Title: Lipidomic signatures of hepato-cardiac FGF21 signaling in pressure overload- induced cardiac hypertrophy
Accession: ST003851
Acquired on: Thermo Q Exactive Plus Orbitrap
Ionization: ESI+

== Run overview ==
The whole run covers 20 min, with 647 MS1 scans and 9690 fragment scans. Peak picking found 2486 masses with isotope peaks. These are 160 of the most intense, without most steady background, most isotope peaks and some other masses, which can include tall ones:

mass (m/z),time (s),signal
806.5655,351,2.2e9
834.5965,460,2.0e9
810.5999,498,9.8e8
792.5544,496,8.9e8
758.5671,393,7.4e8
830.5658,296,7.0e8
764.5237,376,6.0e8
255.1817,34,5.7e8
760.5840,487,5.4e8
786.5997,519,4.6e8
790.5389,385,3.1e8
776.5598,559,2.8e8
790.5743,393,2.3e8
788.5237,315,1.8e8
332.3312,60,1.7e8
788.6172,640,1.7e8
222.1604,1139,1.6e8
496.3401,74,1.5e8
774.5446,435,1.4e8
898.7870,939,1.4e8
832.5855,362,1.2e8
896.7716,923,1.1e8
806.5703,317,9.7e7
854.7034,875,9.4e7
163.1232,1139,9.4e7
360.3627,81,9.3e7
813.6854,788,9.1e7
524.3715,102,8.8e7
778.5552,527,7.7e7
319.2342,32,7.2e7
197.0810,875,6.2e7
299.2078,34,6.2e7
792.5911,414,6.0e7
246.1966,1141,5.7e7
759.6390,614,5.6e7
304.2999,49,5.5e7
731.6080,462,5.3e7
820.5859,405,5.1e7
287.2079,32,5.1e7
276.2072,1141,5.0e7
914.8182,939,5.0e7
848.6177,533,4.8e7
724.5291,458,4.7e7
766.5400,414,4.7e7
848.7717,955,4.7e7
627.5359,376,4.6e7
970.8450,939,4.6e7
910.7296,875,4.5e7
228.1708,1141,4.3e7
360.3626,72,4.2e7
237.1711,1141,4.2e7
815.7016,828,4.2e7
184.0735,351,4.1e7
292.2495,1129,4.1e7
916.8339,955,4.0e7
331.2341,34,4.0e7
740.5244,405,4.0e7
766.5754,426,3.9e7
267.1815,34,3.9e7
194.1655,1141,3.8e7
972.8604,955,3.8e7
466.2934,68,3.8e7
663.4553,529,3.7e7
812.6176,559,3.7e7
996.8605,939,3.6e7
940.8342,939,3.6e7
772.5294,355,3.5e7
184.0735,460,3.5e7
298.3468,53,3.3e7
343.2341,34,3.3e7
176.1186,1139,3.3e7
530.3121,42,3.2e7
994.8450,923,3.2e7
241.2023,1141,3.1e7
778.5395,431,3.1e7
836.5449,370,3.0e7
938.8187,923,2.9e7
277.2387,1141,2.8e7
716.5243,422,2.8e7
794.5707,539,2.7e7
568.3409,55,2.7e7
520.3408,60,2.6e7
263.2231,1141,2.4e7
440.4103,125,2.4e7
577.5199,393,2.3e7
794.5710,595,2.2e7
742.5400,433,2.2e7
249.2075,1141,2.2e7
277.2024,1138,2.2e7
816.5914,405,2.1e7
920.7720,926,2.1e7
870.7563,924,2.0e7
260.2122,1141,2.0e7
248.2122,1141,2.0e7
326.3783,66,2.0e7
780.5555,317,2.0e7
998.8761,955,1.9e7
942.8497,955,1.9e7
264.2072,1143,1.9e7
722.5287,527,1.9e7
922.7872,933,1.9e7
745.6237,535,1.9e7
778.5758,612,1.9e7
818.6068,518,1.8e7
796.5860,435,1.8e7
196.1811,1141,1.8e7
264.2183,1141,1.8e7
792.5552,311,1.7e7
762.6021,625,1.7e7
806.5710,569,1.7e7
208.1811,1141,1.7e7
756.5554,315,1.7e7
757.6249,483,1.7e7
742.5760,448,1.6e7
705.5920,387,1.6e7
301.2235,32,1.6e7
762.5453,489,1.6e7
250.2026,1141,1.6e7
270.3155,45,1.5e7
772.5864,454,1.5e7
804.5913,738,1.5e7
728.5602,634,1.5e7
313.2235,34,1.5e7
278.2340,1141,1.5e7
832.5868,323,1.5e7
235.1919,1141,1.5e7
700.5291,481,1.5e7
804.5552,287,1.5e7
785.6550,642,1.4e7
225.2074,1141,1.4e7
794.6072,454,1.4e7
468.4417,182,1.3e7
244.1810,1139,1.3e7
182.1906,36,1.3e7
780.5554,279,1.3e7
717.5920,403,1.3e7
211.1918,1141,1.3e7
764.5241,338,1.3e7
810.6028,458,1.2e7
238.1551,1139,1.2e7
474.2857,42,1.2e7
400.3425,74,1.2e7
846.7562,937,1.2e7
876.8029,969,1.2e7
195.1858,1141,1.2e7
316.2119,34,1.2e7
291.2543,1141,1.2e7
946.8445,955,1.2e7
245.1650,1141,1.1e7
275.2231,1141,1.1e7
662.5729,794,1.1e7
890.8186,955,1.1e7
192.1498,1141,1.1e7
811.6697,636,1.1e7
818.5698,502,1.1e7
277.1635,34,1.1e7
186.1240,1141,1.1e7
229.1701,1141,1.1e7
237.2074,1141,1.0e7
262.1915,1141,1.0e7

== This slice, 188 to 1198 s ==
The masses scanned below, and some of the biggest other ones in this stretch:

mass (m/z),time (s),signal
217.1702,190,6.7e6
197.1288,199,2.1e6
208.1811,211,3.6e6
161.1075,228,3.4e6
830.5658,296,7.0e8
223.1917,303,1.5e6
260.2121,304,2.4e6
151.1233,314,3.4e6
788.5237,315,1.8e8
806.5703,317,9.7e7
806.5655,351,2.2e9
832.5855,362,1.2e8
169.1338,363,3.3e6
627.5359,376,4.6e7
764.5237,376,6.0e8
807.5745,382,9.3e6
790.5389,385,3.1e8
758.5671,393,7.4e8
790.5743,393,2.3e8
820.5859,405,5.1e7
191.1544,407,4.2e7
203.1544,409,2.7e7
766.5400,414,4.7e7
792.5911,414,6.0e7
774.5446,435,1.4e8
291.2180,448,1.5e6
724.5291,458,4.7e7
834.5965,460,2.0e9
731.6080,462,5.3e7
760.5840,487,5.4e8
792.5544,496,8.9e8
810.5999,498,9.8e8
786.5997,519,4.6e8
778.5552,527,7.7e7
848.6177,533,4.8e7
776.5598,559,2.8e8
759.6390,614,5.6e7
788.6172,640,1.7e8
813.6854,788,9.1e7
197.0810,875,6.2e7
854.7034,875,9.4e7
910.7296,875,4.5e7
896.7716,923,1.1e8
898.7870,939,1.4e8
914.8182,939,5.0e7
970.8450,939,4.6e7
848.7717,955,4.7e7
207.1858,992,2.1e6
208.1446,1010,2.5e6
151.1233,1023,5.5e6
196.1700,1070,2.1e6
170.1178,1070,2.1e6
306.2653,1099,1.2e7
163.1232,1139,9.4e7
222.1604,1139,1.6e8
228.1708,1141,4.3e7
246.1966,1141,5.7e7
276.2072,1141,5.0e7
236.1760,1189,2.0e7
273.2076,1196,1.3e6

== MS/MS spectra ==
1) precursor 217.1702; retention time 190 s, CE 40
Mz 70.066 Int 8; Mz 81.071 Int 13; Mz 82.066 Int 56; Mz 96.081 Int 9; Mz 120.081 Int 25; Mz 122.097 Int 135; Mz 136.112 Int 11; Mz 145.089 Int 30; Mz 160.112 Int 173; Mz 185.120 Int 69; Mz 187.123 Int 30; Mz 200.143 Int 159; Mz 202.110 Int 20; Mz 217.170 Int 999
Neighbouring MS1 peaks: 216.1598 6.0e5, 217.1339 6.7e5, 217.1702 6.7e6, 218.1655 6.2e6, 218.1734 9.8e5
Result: Composition C14H21N2+; not identified further. Another ion of the same compound would help confirm this. Confidence 0.93.
Peak formulas, by exact mass: 70.066 C4H8N+; 81.071 C6H9+; 82.066 C5H8N+; 96.081 C6H10N+; 136.112 C9H14N+; 145.089 C10H11N+•; 160.112 C11H14N+; 217.170 precursor

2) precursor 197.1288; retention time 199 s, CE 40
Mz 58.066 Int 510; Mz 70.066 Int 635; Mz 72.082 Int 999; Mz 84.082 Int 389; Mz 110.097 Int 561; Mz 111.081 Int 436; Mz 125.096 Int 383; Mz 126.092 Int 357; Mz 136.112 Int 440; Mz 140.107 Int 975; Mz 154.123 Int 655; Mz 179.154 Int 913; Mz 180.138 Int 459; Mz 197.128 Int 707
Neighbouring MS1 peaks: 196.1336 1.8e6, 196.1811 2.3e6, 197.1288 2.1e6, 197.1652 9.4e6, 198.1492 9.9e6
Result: Composition C10H17N2O2+; not identified further. Confidence 0.95.
Peak formulas, by exact mass: 58.066 C3H8N+; 70.066 C4H8N+; 72.082 C4H10N+; 84.082 C5H10N+; 110.097 C7H12N+; 111.081 C7H11O+; 125.096 C8H13O+; 126.092 C7H12NO+; 136.112 C9H14N+; 140.107 C8H14NO+; 154.123 C9H16NO+; 197.128 precursor

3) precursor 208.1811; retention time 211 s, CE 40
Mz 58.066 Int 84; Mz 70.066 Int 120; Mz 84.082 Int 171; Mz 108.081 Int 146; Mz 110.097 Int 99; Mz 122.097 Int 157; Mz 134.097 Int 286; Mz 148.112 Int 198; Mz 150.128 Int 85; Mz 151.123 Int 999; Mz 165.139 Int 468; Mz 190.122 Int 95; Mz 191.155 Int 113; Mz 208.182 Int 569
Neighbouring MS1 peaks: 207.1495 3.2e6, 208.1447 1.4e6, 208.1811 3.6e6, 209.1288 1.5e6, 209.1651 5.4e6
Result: Composition C12H22N3+; not identified further. Confidence 0.92.
Peak formulas, by exact mass: 58.066 C3H8N+; 70.066 C4H8N+; 84.082 C5H10N+; 108.081 C7H10N+; 110.097 C7H12N+; 148.112 C10H14N+; 150.128 C10H16N+; 151.123 C9H15N2+; 165.139 C10H17N2+; 191.155 C12H19N2+; 208.182 precursor

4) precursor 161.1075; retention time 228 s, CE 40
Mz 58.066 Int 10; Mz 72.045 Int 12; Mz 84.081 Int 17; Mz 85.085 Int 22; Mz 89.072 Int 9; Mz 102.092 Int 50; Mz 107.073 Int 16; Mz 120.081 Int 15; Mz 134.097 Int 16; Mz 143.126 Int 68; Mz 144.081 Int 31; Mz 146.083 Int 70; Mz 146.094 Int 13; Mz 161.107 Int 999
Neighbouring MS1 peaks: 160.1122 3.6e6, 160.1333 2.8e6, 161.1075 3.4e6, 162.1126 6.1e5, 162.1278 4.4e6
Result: Ion formula probably C10H13N2+. The call may need more than this one scan.

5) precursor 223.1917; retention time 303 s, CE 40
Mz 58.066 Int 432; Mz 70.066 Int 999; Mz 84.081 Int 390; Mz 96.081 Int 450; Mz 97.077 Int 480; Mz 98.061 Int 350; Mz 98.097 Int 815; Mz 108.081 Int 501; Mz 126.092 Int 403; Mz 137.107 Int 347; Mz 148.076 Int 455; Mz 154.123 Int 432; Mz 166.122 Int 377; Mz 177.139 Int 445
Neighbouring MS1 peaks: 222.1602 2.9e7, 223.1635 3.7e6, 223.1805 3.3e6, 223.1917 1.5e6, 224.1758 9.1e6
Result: Ion formula probably C12H23N4+. Another ion of the same compound would help confirm this. Confidence 0.89. The spectrum may be mixed.
Peak formulas, by exact mass: 58.066 C3H8N+; 70.066 C4H8N+; 84.081 C5H10N+; 96.081 C6H10N+; 97.077 C5H9N2+; 98.097 C6H12N+; 108.081 C7H10N+; 137.107 C8H13N2+; 166.122 C8H14N4+•

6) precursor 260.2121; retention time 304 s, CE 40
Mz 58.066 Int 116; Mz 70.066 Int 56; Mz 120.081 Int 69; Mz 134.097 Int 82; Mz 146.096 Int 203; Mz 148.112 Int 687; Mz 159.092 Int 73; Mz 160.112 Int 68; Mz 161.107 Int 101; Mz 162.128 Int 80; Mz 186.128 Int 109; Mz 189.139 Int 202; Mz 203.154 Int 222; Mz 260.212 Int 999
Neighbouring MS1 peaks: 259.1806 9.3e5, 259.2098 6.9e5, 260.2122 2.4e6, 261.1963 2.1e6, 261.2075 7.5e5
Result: Ion formula probably C16H26N3+. Another ion of the same compound would help confirm this. Confidence 0.68.
Peak formulas, by exact mass: 58.066 C3H8N+; 70.066 C4H8N+; 146.096 C10H12N+; 148.112 C10H14N+; 159.092 C10H11N2+; 161.107 C10H13N2+; 162.128 C11H16N+; 186.128 C13H16N+; 189.139 C12H17N2+; 260.212 precursor

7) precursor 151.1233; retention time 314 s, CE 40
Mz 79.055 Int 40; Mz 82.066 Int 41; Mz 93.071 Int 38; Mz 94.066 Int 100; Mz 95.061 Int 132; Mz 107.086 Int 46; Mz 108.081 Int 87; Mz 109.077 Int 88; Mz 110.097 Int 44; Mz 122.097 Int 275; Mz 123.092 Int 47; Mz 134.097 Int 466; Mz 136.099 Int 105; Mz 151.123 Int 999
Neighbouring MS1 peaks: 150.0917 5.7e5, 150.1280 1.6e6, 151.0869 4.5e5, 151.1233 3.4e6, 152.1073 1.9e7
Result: Ion C9H15N2+, likely [M+H]+ of C9H14N2; structure open. Confidence 0.74.
Peak formulas, by exact mass: 79.055 C6H7+; 82.066 C5H8N+; 93.071 C7H9+; 94.066 C6H8N+; 95.061 C5H7N2+; 107.086 C8H11+; 108.081 C7H10N+; 109.077 C6H9N2+; 110.097 C7H12N+; 123.092 C7H11N2+; 151.123 precursor

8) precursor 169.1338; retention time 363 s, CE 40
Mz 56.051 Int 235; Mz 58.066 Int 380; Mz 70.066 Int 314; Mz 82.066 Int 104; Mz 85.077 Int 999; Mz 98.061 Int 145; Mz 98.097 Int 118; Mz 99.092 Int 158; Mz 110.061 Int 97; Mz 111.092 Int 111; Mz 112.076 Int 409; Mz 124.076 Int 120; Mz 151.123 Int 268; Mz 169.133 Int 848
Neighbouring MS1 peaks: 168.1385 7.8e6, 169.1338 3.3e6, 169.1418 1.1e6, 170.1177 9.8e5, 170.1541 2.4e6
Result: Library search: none. Formula: undetermined. Precursor loses H2O to 151.123, C2H7N to 124.076. Small ions: 124.076 C7H10NO+, 112.076 C6H10NO+, 111.092 C6H11N2+, 110.061 C6H8NO+, 99.092 C5H11N2+, 98.097 C6H12N+, 98.061 C5H8NO+, 85.077 C4H9N2+, 82.066 C5H8N+, 70.066 C4H8N+. Often a marker: 70.066 (proline immonium); isomers are possible.

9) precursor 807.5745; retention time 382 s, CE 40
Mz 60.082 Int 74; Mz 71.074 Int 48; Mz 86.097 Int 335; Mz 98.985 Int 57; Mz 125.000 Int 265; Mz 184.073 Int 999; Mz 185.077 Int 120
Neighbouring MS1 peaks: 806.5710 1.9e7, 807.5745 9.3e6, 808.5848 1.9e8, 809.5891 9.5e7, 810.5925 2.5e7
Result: Likely the lipid PC 38:6 (C46H80NO8P, [M+H]+). What was isolated is the M+1 isotope of that ion. Confidence 0.89.

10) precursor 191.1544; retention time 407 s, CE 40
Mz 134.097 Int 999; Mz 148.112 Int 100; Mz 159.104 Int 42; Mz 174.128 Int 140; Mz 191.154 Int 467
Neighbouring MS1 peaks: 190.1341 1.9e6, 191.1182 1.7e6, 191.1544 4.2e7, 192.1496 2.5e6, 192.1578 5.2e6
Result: Ion formula probably C12H19N2+. Another ion of the same compound would help confirm this. Confidence 0.89.
Peak formulas, by exact mass: 148.112 C10H14N+; 174.128 C12H16N+; 191.154 precursor

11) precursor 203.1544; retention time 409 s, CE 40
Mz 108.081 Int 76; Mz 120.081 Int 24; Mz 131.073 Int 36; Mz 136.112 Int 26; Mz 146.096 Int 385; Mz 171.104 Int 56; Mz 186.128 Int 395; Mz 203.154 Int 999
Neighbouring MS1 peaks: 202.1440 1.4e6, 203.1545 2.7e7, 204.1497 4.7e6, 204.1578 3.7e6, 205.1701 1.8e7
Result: Ion formula probably C13H19N2+. Another ion of the same compound would help confirm this. Confidence 0.88.
Peak formulas, by exact mass: 108.081 C7H10N+; 136.112 C9H14N+; 146.096 C10H12N+; 203.154 precursor

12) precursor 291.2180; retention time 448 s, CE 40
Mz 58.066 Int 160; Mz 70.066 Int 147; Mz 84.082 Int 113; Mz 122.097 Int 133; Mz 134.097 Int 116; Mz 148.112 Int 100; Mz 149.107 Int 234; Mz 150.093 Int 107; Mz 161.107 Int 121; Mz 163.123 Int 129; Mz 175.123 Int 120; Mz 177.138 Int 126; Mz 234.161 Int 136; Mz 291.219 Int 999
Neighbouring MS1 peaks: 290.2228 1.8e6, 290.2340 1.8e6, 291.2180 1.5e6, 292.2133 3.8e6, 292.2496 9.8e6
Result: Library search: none. Formula: undetermined. Small ions: 150.093 C9H12NO+, 84.082 C5H10N+, 70.066 C4H8N+. Often a marker: 84.082 (lysine or pipecolate immonium), 70.066 (proline immonium); isomers are possible. The spectrum may be mixed.

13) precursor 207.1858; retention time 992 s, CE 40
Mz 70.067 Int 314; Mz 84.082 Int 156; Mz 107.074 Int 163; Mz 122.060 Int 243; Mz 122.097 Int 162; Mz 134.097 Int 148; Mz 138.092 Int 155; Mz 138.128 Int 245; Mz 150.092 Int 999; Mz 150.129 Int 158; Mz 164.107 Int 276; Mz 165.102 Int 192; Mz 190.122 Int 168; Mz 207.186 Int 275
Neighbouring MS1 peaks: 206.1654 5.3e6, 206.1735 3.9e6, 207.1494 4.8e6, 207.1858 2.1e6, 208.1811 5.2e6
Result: Ion formula probably C13H23N2+. The call may need more than this one scan. The spectrum may be mixed.

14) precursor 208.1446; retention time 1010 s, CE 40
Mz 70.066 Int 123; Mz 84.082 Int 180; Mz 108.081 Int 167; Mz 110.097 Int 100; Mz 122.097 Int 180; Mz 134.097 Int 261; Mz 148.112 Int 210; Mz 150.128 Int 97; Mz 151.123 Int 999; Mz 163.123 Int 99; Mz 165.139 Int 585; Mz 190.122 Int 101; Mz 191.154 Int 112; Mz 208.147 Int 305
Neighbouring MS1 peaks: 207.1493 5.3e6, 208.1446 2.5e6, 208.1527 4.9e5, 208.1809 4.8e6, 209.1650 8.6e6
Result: Ion formula probably C11H18N3O+. Another ion of the same compound would help confirm this. Confidence 0.89. The spectrum may be mixed.
Peak formulas, by exact mass: 70.066 C4H8N+; 84.082 C5H10N+; 108.081 C7H10N+; 110.097 C7H12N+; 148.112 C10H14N+; 150.128 C10H16N+; 151.123 C9H15N2+; 165.139 C10H17N2+; 208.147 precursor

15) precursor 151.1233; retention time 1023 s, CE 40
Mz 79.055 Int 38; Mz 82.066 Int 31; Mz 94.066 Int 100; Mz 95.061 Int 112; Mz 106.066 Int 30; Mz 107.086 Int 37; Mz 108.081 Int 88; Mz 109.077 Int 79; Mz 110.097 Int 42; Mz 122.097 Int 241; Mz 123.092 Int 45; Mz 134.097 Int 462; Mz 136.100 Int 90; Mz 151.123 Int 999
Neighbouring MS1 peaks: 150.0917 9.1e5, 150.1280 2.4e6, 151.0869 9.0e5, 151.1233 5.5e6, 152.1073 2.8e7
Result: Ion C9H15N2+, likely [M+H]+ of C9H14N2; structure open. Confidence 0.74.
Peak formulas, by exact mass: 79.055 C6H7+; 82.066 C5H8N+; 94.066 C6H8N+; 95.061 C5H7N2+; 106.066 C7H8N+; 107.086 C8H11+; 108.081 C7H10N+; 109.077 C6H9N2+; 110.097 C7H12N+; 123.092 C7H11N2+; 151.123 precursor

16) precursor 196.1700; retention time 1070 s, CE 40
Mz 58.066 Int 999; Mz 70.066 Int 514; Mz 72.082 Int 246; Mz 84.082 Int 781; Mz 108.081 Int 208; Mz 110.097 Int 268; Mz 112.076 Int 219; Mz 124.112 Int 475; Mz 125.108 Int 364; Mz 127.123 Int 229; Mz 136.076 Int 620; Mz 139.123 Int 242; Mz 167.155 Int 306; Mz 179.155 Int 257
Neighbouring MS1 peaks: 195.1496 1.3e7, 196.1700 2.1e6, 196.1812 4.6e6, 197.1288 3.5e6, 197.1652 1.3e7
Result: Ion formula probably C12H22NO+. Confidence 0.80. The spectrum may be mixed.
Peak formulas, by exact mass: 58.066 C3H8N+; 70.066 C4H8N+; 72.082 C4H10N+; 84.082 C5H10N+; 108.081 C7H10N+; 110.097 C7H12N+; 112.076 C6H10NO+; 124.112 C8H14N+

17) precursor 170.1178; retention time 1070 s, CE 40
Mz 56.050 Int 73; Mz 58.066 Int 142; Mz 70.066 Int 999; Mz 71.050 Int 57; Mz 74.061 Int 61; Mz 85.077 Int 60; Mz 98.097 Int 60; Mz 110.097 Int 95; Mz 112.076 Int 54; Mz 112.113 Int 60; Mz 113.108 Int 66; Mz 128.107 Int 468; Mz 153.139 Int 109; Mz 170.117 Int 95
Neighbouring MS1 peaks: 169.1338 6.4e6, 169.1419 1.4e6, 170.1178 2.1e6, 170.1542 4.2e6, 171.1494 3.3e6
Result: Ion C9H16NO2+, likely [M+H]+ of C9H15NO2; structure open. Confidence 0.71. The spectrum may be mixed.
Peak formulas, by exact mass: 56.050 C3H6N+; 58.066 C3H8N+; 70.066 C4H8N+; 71.050 C4H7O+; 74.061 C3H8NO+; 98.097 C6H12N+; 110.097 C7H12N+; 112.076 C6H10NO+; 112.113 C7H14N+; 128.107 C7H14NO+; 170.117 precursor

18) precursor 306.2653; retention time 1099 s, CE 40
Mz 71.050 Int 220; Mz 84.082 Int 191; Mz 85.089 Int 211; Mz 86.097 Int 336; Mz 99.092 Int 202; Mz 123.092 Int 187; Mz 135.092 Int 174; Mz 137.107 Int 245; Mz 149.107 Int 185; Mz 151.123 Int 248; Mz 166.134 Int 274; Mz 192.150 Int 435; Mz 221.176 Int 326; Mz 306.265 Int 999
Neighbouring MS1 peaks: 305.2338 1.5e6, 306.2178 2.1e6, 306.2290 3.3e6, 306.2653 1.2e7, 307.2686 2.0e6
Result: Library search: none. Formula: undetermined. Small ions: 123.092 C7H11N2+, 99.092 C5H11N2+, 86.097 C5H12N+, 84.082 C5H10N+, 71.050 C4H7O+. Often a marker: 86.097 (leucine or isoleucine immonium), 84.082 (lysine or pipecolate immonium); isomers are possible.

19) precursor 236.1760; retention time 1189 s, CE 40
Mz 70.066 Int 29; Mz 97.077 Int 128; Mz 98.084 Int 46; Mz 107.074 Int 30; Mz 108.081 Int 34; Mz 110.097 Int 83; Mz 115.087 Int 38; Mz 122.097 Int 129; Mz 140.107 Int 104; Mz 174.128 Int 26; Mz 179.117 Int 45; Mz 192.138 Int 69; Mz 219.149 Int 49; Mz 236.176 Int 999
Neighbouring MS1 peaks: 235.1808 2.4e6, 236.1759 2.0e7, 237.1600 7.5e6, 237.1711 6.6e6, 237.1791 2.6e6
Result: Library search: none. Formula: undetermined. Small ions: 115.087 C5H11N2O+, 110.097 C7H12N+, 108.081 C7H10N+, 97.077 C5H9N2+, 70.066 C4H8N+. Often a marker: 70.066 (proline immonium); isomers are possible.

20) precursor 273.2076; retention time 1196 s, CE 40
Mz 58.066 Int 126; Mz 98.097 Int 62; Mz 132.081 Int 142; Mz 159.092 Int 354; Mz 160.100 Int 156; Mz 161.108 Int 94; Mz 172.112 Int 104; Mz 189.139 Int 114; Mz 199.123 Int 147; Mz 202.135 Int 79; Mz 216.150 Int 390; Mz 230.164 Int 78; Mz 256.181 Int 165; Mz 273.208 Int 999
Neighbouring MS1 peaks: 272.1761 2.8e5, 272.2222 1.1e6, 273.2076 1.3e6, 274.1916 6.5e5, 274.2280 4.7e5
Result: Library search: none. Formula: undetermined. Small ions: 161.108 C10H13N2+, 132.081 C9H10N+, 98.097 C6H12N+.

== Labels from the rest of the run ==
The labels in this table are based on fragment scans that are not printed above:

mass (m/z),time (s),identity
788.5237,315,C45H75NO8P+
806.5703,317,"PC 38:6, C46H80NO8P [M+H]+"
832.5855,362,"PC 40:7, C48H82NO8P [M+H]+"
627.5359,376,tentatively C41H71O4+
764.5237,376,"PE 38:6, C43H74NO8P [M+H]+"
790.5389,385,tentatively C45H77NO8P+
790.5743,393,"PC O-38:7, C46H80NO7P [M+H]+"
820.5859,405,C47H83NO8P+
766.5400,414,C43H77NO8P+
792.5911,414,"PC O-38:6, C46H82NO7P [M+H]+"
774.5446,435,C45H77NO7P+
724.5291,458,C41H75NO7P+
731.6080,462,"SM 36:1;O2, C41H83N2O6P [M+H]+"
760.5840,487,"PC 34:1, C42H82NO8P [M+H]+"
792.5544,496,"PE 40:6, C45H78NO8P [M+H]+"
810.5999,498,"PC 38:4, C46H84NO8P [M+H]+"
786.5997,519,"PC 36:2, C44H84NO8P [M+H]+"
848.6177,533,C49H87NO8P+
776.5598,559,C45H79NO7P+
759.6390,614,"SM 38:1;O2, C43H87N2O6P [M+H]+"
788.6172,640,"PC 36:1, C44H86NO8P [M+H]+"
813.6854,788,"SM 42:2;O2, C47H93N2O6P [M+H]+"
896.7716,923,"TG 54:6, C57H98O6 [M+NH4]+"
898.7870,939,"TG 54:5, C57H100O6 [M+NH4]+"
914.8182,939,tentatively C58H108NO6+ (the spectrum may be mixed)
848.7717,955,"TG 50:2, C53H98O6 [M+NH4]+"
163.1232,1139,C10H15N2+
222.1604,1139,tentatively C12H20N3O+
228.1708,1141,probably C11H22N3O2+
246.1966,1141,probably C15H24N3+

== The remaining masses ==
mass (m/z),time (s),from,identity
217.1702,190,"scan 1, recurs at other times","probably C14H21N2+ (perhaps background, or a peak's tail)"
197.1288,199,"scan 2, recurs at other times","C10H17N2O2+ (perhaps background, or a peak's tail)"
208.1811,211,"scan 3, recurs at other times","C12H22N3+ (perhaps background, or a peak's tail)"
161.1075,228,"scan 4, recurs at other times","tentatively C10H13N2+ (perhaps background, or a peak's tail)"
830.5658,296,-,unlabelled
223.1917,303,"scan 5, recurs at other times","tentatively C12H23N4+ (the spectrum may be mixed) (perhaps background, or a peak's tail)"
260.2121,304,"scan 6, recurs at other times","tentatively C16H26N3+ (perhaps background, or a peak's tail)"
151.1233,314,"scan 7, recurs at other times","probably C9H14N2 [M+H]+ (perhaps background, or a peak's tail)"
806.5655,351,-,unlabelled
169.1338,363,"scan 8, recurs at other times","unlabelled (perhaps background, or a peak's tail)"
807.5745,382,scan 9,perhaps an isotope peak of C46H81NO8P+
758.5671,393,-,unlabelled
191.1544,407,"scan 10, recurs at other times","tentatively C12H19N2+ (perhaps background, or a peak's tail)"
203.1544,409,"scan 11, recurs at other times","tentatively C13H19N2+ (perhaps background, or a peak's tail)"
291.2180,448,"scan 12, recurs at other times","unlabelled (perhaps background, or a peak's tail)"
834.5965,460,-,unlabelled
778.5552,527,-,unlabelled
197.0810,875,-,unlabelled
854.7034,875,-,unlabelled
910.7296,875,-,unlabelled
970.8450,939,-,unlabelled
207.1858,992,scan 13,tentatively C13H23N2+ (the spectrum may be mixed)
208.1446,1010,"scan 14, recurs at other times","tentatively C11H18N3O+ (the spectrum may be mixed) (perhaps background, or a peak's tail)"
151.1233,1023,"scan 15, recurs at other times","probably C9H14N2 [M+H]+ (perhaps background, or a peak's tail)"
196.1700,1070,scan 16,tentatively C12H22NO+ (the spectrum may be mixed)
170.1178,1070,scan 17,probably C9H15NO2 [M+H]+ (the spectrum may be mixed)
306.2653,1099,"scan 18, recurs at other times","unlabelled (perhaps background, or a peak's tail)"
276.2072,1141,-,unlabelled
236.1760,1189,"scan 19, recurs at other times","unlabelled (perhaps background, or a peak's tail)"
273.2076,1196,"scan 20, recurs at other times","unlabelled (perhaps background, or a peak's tail)"